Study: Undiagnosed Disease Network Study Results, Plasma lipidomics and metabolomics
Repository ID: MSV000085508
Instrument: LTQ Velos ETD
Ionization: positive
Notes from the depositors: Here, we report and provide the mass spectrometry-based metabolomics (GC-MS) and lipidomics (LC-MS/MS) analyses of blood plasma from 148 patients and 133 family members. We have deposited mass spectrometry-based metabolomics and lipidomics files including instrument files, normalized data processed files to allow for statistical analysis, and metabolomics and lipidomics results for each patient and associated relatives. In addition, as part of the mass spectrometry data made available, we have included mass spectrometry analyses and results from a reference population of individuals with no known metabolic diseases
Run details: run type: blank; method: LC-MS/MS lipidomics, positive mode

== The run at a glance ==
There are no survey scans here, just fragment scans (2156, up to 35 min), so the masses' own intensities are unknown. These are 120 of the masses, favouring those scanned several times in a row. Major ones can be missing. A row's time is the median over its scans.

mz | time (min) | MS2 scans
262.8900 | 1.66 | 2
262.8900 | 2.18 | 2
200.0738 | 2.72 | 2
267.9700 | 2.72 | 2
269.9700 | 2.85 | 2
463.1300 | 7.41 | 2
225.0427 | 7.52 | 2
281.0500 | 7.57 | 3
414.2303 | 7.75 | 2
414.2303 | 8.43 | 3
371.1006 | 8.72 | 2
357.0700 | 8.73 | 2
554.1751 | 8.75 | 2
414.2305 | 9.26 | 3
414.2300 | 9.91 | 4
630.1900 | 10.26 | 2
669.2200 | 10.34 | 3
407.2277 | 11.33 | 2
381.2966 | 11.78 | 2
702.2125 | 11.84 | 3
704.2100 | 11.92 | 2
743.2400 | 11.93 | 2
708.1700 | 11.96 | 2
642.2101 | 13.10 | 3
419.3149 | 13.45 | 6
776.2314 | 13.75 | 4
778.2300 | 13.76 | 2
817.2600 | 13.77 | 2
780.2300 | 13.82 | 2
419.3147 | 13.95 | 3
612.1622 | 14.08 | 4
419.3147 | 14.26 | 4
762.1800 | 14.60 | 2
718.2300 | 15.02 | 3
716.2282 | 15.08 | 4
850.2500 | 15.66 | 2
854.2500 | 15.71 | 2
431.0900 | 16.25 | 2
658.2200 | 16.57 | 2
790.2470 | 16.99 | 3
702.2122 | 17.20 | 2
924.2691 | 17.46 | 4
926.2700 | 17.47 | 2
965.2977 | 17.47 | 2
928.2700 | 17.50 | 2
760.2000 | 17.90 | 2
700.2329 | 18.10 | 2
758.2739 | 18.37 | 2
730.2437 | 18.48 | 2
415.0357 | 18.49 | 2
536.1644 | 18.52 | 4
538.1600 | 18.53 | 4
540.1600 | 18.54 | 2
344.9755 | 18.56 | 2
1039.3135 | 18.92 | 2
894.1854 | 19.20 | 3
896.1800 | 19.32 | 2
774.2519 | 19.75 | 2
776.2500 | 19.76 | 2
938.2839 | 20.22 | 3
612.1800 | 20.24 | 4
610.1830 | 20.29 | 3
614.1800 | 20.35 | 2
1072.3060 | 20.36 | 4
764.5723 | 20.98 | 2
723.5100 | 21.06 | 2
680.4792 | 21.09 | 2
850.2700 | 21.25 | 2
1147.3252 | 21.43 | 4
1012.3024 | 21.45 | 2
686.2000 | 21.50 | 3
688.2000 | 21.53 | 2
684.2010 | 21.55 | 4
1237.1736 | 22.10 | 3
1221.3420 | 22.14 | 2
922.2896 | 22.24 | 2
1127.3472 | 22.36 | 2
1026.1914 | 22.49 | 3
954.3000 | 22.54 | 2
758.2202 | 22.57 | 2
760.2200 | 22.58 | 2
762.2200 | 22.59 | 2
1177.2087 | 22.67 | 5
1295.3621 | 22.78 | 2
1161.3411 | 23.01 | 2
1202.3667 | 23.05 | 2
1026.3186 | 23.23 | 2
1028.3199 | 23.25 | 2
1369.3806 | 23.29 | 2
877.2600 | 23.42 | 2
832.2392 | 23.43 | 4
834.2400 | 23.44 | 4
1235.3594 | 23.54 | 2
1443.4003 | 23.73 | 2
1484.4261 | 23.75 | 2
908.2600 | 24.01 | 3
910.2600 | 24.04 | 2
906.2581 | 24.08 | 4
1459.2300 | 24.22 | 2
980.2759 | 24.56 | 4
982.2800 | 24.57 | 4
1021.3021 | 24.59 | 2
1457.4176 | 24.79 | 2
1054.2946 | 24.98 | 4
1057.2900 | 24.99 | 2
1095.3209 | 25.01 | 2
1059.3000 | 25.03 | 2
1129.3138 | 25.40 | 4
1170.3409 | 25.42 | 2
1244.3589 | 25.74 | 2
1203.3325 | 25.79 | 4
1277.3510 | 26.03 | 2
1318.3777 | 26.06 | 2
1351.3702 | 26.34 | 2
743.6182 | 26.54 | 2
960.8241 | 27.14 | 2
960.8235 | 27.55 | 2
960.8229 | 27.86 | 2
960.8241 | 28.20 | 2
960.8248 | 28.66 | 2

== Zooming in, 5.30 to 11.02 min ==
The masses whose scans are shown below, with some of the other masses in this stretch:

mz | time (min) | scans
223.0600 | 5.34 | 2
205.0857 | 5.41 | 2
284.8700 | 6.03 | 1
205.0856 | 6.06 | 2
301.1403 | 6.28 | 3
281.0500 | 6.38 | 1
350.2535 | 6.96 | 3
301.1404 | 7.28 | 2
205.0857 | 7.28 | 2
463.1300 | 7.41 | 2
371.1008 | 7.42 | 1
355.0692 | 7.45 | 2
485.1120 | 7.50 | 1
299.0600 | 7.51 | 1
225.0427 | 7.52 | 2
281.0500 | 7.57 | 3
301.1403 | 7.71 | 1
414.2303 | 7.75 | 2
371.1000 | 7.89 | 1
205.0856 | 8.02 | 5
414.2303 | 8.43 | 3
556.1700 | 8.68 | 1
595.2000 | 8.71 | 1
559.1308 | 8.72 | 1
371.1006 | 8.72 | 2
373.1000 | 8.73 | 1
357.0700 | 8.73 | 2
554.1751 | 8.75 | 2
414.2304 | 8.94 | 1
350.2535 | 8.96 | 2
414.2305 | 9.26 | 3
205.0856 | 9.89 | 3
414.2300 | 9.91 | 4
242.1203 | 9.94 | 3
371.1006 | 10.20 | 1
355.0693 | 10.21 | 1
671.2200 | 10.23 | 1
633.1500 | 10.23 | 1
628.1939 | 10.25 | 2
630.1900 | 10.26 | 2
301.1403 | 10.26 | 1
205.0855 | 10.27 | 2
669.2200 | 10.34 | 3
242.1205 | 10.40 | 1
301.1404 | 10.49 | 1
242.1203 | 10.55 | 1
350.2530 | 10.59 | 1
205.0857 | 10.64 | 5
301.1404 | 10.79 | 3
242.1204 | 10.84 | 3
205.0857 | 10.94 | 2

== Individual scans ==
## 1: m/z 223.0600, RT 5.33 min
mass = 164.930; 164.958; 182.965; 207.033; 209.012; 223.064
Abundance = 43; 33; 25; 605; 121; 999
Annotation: Likely siloxane background ion.

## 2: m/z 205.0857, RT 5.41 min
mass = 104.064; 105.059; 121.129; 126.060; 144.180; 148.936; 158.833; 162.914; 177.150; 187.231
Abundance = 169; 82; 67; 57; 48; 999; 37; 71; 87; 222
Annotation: Ion formula probably C12H13O3+. This scan alone may not settle the call. Much of the strong signal is not assigned to this ion.

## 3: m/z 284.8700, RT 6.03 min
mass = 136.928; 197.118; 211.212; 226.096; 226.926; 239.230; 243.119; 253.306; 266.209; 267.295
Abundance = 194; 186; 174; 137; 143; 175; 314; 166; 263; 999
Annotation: Likely inorganic or metal-containing ion. This scan alone may not settle the call.

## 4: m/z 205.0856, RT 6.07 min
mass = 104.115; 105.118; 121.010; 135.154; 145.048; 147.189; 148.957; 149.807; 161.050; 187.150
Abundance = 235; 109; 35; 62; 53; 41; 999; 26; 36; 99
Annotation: Ion formula probably C12H13O3+. This scan alone may not settle the call. Much of the strong signal is not assigned to this ion.

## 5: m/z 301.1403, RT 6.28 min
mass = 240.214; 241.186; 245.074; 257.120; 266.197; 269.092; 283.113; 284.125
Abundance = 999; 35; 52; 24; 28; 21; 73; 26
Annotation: Composition C16H22NaO4+; not identified further. This ion alone may not settle the call. Much of the strong signal is not assigned to this ion.

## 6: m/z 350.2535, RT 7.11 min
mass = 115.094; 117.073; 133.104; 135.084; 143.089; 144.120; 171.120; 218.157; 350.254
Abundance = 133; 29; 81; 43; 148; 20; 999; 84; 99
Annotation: Ranked ion formulas (unconfirmed): C18H40NOS2+, score 0.14. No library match.

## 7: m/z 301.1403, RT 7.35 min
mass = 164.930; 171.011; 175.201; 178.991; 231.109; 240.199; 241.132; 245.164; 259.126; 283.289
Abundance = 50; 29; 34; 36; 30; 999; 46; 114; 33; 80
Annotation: Composition C16H22NaO4+; not identified further. This ion alone may not settle the call. Much of the strong signal is not assigned to this ion.

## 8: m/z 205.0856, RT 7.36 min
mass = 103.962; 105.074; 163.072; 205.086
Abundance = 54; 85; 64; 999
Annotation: Ion formula probably C12H13O3+.

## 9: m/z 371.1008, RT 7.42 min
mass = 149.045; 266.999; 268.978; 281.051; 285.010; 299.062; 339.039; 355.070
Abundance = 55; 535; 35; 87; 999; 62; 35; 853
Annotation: Likely siloxane background ion. This scan alone may not settle the call.

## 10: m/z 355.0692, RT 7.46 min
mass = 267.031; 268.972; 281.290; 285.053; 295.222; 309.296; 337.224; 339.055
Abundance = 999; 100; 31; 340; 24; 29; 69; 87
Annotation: Likely siloxane background ion. This scan alone may not settle the call.

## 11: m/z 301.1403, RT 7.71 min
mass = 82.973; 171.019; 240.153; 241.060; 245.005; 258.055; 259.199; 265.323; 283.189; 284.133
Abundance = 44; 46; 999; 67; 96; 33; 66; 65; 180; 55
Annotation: Composition C16H22NaO4+; not identified further. This ion alone may not settle the call.

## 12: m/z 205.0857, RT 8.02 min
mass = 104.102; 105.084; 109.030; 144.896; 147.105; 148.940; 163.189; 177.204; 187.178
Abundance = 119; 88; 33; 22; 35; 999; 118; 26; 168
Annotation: Ion formula probably C12H13O3+. This scan alone may not settle the call. Much of the strong signal is not assigned to this ion.

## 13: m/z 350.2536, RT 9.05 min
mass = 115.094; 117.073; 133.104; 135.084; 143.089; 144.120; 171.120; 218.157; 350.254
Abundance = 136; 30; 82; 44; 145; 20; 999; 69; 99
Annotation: Ranked ion formulas (unconfirmed): C18H40NOS2+, score 0.13. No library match.

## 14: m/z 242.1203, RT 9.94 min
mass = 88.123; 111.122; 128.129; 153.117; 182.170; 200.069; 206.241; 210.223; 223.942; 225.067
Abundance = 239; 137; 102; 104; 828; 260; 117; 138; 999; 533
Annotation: Ion formula probably C12H20NO2S+. This scan alone may not settle the call. Much of the strong signal is not assigned to this ion.

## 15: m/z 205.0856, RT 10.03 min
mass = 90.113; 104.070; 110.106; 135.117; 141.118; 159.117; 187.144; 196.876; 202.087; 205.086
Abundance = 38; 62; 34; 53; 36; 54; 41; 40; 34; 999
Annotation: Ion formula probably C12H13O3+. This scan alone may not settle the call.

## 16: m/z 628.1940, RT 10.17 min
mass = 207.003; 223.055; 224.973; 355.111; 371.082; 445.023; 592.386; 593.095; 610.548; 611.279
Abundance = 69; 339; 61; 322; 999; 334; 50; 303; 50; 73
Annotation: Likely siloxane background ion. This scan alone may not settle the call.

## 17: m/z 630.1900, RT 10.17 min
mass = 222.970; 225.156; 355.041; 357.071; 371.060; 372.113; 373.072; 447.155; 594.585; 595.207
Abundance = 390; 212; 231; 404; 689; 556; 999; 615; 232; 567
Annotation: Ranked ion formulas (unconfirmed): C27H33N3NaO13+, score 0.08. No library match.

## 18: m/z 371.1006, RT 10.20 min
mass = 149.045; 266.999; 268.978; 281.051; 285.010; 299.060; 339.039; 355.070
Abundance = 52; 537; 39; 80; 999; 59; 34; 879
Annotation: Likely siloxane background ion. This scan alone may not settle the call.

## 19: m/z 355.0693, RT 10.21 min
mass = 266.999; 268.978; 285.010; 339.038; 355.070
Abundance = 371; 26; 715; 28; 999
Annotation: Likely siloxane background ion.

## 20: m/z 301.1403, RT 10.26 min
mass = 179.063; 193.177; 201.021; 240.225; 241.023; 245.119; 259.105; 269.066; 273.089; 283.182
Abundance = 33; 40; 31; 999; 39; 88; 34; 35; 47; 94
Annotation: Composition C16H22NaO4+; not identified further. This ion alone may not settle the call.

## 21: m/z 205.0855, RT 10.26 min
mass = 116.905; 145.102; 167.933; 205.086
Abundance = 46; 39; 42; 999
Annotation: Ion formula probably C12H13O3+. This scan alone may not settle the call.

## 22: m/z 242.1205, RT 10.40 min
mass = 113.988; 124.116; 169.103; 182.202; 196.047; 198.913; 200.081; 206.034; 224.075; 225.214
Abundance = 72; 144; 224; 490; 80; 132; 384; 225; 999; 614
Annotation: Ion formula probably C12H20NO2S+. This scan alone may not settle the call. Much of the strong signal is not assigned to this ion.

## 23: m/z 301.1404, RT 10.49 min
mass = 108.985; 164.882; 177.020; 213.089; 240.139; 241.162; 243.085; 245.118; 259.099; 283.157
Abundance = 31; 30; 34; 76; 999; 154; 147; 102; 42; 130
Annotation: Composition C16H22NaO4+; not identified further. This ion alone may not settle the call.

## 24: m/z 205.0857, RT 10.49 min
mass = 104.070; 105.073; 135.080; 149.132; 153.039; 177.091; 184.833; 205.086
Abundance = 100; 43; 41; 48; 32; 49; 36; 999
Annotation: Ion formula probably C12H13O3+. This scan alone may not settle the call.

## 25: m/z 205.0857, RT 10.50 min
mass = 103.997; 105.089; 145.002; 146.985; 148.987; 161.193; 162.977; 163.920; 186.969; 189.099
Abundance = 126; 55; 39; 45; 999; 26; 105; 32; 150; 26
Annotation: Ion formula probably C12H13O3+. This scan alone may not settle the call. Much of the strong signal is not assigned to this ion.

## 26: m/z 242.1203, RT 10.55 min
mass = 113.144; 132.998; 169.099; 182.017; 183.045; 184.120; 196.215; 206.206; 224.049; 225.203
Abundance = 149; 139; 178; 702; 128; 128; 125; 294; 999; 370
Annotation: Ion formula probably C12H20NO2S+. This scan alone may not settle the call. Much of the strong signal is not assigned to this ion.

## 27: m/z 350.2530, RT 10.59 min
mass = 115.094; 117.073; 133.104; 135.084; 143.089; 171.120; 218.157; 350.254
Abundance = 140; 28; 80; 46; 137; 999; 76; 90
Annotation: Ranked ion formulas (unconfirmed): C21H36NOS+, score 0.19. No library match.

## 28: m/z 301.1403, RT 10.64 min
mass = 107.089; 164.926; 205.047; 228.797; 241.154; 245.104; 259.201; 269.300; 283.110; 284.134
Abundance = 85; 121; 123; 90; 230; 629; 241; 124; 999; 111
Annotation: Ion formula probably C16H22NaO4+. This scan alone may not settle the call.

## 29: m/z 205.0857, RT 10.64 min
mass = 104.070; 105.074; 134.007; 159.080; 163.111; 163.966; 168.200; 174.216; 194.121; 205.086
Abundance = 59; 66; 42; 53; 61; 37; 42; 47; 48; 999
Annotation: Ion formula probably C12H13O3+. This scan alone may not settle the call.

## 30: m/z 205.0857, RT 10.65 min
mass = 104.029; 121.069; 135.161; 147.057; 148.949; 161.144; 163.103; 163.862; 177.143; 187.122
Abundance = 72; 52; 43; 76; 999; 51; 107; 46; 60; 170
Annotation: Ion formula probably C12H13O3+. This scan alone may not settle the call. Much of the strong signal is not assigned to this ion.

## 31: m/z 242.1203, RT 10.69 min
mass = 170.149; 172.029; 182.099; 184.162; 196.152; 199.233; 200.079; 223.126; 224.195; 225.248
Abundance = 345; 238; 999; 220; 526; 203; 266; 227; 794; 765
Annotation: Ion formula probably C12H20NO2S+. Much of the strong signal is not assigned to this ion.

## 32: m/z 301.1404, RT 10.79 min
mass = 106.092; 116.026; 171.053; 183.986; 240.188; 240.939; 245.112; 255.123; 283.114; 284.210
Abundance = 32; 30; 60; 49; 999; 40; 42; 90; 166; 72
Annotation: Ion formula probably C16H22NaO4+. This scan alone may not settle the call. Much of the strong signal is not assigned to this ion.

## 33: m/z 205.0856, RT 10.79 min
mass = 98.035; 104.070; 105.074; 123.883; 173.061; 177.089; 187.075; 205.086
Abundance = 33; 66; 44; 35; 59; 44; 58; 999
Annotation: Ion formula probably C12H13O3+. This scan alone may not settle the call.

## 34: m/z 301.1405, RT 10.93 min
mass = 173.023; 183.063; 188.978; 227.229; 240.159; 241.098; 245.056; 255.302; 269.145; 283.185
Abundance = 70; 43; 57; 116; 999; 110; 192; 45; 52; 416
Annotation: Ion formula probably C16H22NaO4+. This scan alone may not settle the call.

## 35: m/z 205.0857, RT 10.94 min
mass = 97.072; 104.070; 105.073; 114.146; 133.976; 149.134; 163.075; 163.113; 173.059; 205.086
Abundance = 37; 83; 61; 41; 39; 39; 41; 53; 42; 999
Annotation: Ion formula probably C12H13O3+. This scan alone may not settle the call.

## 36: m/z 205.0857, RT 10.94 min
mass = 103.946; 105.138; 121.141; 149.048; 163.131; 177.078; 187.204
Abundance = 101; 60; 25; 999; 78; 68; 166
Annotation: Likely siloxane background ion. This scan alone may not settle the call.

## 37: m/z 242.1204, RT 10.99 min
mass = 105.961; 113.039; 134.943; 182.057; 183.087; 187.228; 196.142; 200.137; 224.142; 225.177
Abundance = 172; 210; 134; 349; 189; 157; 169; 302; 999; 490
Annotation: No confident formula. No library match.

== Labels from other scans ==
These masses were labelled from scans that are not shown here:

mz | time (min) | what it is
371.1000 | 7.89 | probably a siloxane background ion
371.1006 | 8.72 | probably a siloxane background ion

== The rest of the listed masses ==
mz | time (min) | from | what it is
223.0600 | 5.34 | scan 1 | probably a siloxane background ion
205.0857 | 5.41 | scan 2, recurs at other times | tentatively C12H13O3+ (the spectrum may be mixed) (perhaps background, or a peak's tail)
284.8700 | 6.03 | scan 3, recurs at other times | probably an inorganic or metal-containing ion (perhaps background, or a peak's tail)
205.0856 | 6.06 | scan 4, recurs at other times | tentatively C12H13O3+ (the spectrum may be mixed) (perhaps background, or a peak's tail)
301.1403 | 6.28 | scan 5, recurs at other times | probably C16H22NaO4+ (the spectrum may be mixed) (perhaps background, or a peak's tail)
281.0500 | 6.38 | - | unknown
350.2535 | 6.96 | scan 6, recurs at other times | unknown (perhaps background, or a peak's tail)
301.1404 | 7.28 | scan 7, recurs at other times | probably C16H22NaO4+ (the spectrum may be mixed) (perhaps background, or a peak's tail)
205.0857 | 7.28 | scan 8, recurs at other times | tentatively C12H13O3+ (perhaps background, or a peak's tail)
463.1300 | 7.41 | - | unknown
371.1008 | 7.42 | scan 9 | probably a siloxane background ion
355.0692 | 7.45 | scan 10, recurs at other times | probably a siloxane background ion (perhaps background, or a peak's tail)
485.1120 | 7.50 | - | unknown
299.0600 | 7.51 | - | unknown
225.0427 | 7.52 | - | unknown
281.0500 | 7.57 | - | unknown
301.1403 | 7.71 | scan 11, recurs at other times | probably C16H22NaO4+ (perhaps background, or a peak's tail)
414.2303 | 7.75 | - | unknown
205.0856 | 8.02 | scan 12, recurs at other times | tentatively C12H13O3+ (the spectrum may be mixed) (perhaps background, or a peak's tail)
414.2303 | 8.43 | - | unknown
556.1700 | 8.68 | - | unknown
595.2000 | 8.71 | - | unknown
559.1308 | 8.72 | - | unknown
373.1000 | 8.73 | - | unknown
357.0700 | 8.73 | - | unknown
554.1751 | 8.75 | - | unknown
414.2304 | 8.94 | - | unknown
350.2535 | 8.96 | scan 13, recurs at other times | unknown (perhaps background, or a peak's tail)
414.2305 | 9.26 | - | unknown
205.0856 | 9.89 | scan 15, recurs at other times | tentatively C12H13O3+ (perhaps background, or a peak's tail)
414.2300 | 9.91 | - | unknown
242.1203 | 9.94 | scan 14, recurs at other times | tentatively C12H20NO2S+ (the spectrum may be mixed) (perhaps background, or a peak's tail)
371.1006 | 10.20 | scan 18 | probably a siloxane background ion
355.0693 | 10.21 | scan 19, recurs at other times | probably a siloxane background ion (perhaps background, or a peak's tail)
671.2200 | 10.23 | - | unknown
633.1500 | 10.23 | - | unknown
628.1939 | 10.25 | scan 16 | probably a siloxane background ion
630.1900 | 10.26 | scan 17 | unknown
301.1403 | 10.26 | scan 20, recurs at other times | probably C16H22NaO4+ (perhaps background, or a peak's tail)
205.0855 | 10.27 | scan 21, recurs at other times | tentatively C12H13O3+ (perhaps background, or a peak's tail)
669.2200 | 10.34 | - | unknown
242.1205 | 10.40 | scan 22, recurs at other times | tentatively C12H20NO2S+ (the spectrum may be mixed) (perhaps background, or a peak's tail)
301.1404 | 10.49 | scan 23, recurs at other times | probably C16H22NaO4+ (perhaps background, or a peak's tail)
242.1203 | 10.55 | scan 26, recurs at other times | tentatively C12H20NO2S+ (the spectrum may be mixed) (perhaps background, or a peak's tail)
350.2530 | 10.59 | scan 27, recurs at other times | unknown (perhaps background, or a peak's tail)
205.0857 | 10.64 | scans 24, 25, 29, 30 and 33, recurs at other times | tentatively C12H13O3+ (perhaps background, or a peak's tail)
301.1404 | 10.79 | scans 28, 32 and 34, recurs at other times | tentatively C16H22NaO4+ (perhaps background, or a peak's tail)
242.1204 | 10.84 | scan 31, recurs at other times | tentatively C12H20NO2S+ (the spectrum may be mixed) (perhaps background, or a peak's tail)
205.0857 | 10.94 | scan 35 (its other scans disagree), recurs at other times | tentatively C12H13O3+ (perhaps background, or a peak's tail)